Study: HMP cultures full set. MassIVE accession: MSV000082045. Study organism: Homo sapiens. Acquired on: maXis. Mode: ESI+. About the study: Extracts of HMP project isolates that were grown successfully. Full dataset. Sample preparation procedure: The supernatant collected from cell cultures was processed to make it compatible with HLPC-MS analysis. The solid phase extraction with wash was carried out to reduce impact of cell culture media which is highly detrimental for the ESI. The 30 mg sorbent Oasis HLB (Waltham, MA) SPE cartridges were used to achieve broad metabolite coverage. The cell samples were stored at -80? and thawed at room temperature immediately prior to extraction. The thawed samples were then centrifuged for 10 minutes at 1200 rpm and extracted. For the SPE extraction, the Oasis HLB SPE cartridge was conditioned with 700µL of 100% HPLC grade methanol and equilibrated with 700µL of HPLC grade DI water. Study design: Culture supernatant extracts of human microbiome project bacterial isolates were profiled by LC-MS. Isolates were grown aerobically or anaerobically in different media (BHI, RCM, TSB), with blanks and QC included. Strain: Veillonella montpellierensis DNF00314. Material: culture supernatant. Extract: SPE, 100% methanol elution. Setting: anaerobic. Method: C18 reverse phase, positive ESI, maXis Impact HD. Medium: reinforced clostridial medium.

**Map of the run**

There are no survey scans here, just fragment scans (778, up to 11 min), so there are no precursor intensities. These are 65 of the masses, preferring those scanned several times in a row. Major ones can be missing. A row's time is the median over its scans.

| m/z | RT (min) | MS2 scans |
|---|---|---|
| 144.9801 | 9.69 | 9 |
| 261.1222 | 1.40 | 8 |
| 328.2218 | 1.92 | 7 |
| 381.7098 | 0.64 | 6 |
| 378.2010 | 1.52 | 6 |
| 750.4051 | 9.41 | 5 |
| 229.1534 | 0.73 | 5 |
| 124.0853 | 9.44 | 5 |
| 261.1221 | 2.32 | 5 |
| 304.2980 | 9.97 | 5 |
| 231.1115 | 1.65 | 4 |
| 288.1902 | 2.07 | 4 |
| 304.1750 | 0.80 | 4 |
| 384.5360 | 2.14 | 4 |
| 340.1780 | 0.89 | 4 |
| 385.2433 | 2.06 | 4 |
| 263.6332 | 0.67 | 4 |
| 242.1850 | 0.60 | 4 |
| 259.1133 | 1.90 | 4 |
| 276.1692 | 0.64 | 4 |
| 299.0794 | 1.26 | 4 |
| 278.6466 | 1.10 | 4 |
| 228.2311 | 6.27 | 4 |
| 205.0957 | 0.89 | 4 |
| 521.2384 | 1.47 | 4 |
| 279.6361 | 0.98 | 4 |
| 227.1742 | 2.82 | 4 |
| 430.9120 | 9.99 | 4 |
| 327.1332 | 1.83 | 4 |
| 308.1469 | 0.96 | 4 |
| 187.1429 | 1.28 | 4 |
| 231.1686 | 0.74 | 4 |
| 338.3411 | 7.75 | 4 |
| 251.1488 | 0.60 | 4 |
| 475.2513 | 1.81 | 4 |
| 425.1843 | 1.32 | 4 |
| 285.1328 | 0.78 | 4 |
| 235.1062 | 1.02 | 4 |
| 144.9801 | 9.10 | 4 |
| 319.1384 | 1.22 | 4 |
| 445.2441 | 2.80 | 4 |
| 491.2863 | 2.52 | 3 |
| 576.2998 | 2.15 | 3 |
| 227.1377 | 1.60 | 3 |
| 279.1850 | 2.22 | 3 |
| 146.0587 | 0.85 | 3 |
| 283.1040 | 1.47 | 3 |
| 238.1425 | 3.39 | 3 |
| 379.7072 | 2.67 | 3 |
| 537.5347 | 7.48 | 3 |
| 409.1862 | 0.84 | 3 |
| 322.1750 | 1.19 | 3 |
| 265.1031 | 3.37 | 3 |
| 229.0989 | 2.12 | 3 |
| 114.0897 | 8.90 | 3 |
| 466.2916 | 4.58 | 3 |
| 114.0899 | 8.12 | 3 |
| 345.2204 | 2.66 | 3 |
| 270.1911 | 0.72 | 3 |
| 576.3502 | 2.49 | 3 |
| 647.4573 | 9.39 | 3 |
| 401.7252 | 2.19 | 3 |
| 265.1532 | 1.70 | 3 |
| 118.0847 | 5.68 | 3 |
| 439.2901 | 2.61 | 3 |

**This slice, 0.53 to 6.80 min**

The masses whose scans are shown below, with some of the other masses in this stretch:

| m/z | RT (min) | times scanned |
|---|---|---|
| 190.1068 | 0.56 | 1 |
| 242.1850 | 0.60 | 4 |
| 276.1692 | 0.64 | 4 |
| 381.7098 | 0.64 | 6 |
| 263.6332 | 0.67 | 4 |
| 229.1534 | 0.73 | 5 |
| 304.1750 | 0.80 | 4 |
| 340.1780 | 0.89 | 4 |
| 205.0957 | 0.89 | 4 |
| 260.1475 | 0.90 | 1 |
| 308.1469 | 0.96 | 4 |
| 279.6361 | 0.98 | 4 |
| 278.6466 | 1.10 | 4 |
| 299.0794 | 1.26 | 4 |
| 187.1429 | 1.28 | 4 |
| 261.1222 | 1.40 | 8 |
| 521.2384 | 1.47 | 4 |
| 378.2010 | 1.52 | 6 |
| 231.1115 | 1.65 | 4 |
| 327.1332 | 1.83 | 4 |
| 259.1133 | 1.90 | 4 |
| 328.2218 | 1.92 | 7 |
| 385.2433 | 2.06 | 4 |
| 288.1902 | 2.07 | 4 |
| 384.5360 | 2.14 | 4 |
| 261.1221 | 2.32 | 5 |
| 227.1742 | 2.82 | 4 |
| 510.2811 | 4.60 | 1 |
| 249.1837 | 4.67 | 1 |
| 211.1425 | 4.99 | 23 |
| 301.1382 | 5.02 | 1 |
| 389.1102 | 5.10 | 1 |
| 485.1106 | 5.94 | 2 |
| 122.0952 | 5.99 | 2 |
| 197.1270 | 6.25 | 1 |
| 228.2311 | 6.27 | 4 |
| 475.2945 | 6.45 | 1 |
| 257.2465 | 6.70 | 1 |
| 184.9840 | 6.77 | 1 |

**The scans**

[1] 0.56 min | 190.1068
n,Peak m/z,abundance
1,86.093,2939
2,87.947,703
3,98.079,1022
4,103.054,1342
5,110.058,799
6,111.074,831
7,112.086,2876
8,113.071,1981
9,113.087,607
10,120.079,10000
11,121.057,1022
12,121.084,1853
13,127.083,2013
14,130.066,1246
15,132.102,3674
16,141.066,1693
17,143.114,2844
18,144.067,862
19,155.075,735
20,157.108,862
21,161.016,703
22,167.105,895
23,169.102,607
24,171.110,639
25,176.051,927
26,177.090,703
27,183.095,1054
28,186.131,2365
Tentative composition C8H16NO4+.

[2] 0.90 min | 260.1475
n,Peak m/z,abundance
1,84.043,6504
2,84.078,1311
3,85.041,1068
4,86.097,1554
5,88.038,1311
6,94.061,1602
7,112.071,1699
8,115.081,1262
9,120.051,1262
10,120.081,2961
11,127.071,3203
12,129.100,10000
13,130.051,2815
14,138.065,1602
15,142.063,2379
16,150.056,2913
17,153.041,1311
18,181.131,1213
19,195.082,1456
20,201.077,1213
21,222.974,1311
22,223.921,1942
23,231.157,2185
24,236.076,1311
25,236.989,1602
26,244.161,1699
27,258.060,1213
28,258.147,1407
Tentative composition C12H22NO5+. The call may need more than this one scan.

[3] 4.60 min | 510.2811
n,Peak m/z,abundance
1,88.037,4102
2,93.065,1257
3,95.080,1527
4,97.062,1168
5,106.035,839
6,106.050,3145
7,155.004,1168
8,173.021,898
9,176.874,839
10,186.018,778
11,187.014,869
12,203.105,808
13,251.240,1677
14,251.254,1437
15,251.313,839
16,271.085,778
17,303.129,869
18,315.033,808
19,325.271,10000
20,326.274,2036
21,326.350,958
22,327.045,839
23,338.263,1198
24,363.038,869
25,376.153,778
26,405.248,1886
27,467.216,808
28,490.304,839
Likely the lipid LPS 17:1 (C23H44NO9P, [M+H]+).

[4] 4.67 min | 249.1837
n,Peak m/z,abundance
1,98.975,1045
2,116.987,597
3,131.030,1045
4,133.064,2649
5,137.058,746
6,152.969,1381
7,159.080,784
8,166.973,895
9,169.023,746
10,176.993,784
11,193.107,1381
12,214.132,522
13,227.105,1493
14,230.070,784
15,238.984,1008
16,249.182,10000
Tentative composition C16H25O2+. A better scan would help confirm this.

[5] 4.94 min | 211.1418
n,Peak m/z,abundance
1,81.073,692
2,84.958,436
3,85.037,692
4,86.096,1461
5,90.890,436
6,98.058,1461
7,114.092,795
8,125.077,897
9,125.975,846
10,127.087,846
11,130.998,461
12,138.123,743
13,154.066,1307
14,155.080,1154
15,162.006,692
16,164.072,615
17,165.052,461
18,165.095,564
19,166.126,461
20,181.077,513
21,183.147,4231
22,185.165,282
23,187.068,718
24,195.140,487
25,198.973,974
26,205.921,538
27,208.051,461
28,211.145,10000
Neutral losses: CO to 183.147. Low-mass fragments fit 86.096 C5H12N+. Often a marker: 86.096 (leucine or isoleucine immonium); isomers are possible.

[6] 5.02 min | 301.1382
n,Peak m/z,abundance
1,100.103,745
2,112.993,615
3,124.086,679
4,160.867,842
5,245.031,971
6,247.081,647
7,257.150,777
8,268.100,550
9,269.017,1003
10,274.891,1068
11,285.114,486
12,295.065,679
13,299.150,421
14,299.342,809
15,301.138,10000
Tentative composition C16H22NaO4+. A better scan would help confirm this.

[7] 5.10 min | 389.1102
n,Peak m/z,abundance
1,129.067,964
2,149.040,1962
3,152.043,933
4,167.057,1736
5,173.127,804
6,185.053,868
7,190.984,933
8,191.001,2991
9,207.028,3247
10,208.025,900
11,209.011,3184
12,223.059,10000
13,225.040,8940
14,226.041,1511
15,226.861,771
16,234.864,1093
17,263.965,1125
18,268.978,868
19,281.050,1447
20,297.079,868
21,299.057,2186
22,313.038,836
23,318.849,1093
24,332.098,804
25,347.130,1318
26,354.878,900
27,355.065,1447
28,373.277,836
Likely siloxane background ion.

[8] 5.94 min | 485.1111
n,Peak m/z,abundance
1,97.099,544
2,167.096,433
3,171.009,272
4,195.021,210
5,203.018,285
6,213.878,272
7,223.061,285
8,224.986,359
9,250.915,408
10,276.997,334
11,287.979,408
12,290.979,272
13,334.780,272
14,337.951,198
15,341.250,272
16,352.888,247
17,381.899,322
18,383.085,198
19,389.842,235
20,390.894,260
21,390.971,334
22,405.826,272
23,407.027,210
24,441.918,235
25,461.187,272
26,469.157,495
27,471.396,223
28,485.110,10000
Tentative composition C23H21F3N2NaO3S+. This ion alone may not settle the call.

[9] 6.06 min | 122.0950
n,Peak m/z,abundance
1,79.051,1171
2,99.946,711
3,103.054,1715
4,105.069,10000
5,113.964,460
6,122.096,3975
Neutral losses: NH3 to 105.069.

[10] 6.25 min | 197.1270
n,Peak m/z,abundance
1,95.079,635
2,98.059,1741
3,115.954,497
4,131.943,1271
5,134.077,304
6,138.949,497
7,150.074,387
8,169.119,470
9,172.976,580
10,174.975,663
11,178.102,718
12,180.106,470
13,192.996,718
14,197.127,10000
Tentative composition C10H17N2O2+. A better scan would help confirm this.

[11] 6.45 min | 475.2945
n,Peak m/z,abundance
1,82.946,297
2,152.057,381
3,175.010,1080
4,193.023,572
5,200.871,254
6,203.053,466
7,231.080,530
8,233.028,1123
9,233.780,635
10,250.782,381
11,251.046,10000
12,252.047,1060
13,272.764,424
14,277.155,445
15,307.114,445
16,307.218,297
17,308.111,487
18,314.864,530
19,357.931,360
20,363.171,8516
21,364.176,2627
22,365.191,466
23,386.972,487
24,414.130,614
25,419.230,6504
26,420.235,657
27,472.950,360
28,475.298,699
[M+H]+ of C28H43O4P; best candidate, uncertain: bis(2,4-ditert-butylphenyl) hydrogen phosphate, CC(C)(C)c1ccc(OP(=O)(O)Oc2ccc(C(C)(C)C)cc2C(C)(C)C)c(C(C)(C)C)c1. A better scan would help confirm this.
Annotated peaks: 231.080 C17H11O+ | 251.046 C12H12O4P+ | 277.155 C13H26O4P+ | 363.171 C20H28O4P+ | 475.298 precursor
Structure candidates for C28H43O4P [M+H]+, most likely first: bis(2,4-ditert-butylphenyl) hydrogen phosphate, CC(C)(C)c1ccc(OP(=O)(O)Oc2ccc(C(C)(C)C)cc2C(C)(C)C)c(C(C)(C)C)c1: 0.52 | bis(3,5-ditert-butylphenyl) hydrogen phosphate, CC(C)(C)c1cc(OP(=O)(O)Oc2cc(C(C)(C)C)cc(C(C)(C)C)c2)cc(C(C)(C)C)c1: 0.03 | other: 0.45

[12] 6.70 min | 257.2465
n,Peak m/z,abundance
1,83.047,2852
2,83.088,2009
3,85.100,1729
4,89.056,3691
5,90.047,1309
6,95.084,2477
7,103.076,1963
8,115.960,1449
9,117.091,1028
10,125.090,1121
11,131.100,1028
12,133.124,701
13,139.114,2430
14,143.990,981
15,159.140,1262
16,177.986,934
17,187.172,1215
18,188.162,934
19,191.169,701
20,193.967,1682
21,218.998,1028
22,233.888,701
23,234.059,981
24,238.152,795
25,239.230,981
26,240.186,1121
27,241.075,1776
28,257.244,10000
Low-mass fragments fit 117.091 C6H13O2+, 103.076 C5H11O2+.

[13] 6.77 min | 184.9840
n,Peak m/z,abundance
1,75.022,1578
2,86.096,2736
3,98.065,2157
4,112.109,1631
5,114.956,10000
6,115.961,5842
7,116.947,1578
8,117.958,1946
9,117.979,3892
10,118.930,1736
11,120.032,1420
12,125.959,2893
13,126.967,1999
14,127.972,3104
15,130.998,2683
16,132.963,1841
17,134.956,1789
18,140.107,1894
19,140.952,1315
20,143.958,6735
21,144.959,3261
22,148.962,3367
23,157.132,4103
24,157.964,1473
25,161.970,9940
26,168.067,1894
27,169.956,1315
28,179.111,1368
Likely inorganic or metal-containing ion. A better scan would help confirm this.

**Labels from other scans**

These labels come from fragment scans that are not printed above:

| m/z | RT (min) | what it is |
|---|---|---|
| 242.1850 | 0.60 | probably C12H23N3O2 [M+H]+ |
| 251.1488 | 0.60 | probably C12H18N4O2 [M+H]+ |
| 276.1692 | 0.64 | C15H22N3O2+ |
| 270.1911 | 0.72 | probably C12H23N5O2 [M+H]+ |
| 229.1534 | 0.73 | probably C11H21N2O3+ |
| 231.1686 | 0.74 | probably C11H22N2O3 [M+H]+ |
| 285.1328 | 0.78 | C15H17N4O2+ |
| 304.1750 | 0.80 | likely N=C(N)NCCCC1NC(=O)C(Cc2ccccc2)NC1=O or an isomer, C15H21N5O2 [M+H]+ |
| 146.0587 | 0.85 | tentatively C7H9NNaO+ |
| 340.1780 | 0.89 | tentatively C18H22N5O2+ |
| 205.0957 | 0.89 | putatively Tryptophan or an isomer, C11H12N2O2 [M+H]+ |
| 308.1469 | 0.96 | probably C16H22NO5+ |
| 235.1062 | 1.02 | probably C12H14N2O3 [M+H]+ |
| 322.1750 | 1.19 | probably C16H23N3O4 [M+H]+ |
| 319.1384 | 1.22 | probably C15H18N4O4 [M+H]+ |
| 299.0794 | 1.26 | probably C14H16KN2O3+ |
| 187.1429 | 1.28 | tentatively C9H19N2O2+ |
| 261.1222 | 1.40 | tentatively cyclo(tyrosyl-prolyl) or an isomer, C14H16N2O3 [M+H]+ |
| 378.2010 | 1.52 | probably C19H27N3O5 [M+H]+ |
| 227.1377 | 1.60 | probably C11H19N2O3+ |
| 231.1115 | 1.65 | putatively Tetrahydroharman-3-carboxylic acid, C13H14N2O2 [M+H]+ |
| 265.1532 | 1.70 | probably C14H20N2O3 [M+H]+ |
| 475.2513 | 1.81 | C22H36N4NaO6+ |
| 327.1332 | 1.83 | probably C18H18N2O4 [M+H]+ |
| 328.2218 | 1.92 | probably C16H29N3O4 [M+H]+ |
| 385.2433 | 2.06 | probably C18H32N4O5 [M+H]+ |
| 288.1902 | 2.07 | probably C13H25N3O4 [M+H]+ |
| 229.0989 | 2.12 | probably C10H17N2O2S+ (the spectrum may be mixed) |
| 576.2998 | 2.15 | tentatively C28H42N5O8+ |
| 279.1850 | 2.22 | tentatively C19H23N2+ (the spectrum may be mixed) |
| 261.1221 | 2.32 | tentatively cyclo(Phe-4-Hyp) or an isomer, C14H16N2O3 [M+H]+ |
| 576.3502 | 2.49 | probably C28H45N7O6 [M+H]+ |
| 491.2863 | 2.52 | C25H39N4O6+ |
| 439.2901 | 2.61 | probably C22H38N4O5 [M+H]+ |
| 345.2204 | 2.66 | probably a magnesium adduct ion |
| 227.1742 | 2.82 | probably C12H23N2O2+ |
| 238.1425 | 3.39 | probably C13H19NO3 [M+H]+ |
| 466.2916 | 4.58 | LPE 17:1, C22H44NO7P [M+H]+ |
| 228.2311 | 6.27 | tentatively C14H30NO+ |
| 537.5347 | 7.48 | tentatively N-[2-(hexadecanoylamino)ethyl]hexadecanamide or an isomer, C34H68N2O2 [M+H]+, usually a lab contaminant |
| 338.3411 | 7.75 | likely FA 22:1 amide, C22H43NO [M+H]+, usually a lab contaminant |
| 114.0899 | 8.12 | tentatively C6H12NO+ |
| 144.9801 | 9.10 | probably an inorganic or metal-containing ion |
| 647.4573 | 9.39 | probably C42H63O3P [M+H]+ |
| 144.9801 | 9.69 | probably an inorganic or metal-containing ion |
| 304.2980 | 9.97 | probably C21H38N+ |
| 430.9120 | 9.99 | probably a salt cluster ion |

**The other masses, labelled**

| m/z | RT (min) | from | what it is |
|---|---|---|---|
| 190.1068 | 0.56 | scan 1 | tentatively C8H16NO4+ |
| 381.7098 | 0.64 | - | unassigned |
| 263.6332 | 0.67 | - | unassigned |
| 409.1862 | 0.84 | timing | probably [2M+H]+ of the molecule that gives 205.0957 (putatively Tryptophan or an isomer) |
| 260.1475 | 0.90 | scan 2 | tentatively C12H22NO5+ |
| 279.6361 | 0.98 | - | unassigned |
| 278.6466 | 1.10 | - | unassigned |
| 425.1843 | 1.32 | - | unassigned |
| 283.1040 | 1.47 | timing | probably [M+Na]+ of the molecule that gives 261.1222 (tentatively cyclo(tyrosyl-prolyl) or an isomer) |
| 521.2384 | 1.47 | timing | probably [2M+H]+ of the molecule that gives 261.1222 (tentatively cyclo(tyrosyl-prolyl) or an isomer) |
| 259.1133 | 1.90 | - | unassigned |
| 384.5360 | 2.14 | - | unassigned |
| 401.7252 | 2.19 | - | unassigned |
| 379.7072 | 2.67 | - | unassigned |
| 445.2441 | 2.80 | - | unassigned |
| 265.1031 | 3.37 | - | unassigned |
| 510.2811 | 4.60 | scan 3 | likely LPS 17:1, C23H44NO9P [M+H]+ |
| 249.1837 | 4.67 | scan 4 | tentatively C16H25O2+ |
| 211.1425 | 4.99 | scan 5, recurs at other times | unassigned (perhaps background, or a peak's tail) |
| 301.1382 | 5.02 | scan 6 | tentatively C16H22NaO4+ |
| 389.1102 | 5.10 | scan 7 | probably a siloxane background ion |
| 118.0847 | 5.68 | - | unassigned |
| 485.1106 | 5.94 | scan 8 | tentatively C23H21F3N2NaO3S+ |
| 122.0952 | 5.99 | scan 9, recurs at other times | unassigned (perhaps background, or a peak's tail) |
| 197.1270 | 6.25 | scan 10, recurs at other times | tentatively C10H17N2O2+ (perhaps background, or a peak's tail) |
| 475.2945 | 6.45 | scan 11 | tentatively bis(2,4-ditert-butylphenyl) hydrogen phosphate, C28H43O4P [M+H]+, usually a lab contaminant |
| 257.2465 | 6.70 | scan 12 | unassigned |
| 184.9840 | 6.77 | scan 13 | probably an inorganic or metal-containing ion |
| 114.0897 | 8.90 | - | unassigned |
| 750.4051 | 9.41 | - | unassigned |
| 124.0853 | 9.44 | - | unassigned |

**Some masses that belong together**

- At 0.89 min, 2 masses probably come from one molecule, putatively Tryptophan or an isomer (C11H12N2O2): 205.0957 [M+H]+ and 409.1862 [2M+H]+.
- At 1.40 min, 3 masses probably come from one molecule, tentatively cyclo(tyrosyl-prolyl) or an isomer (C14H16N2O3): 261.1222 [M+H]+, 283.1040 [M+Na]+ and 521.2384 [2M+H]+.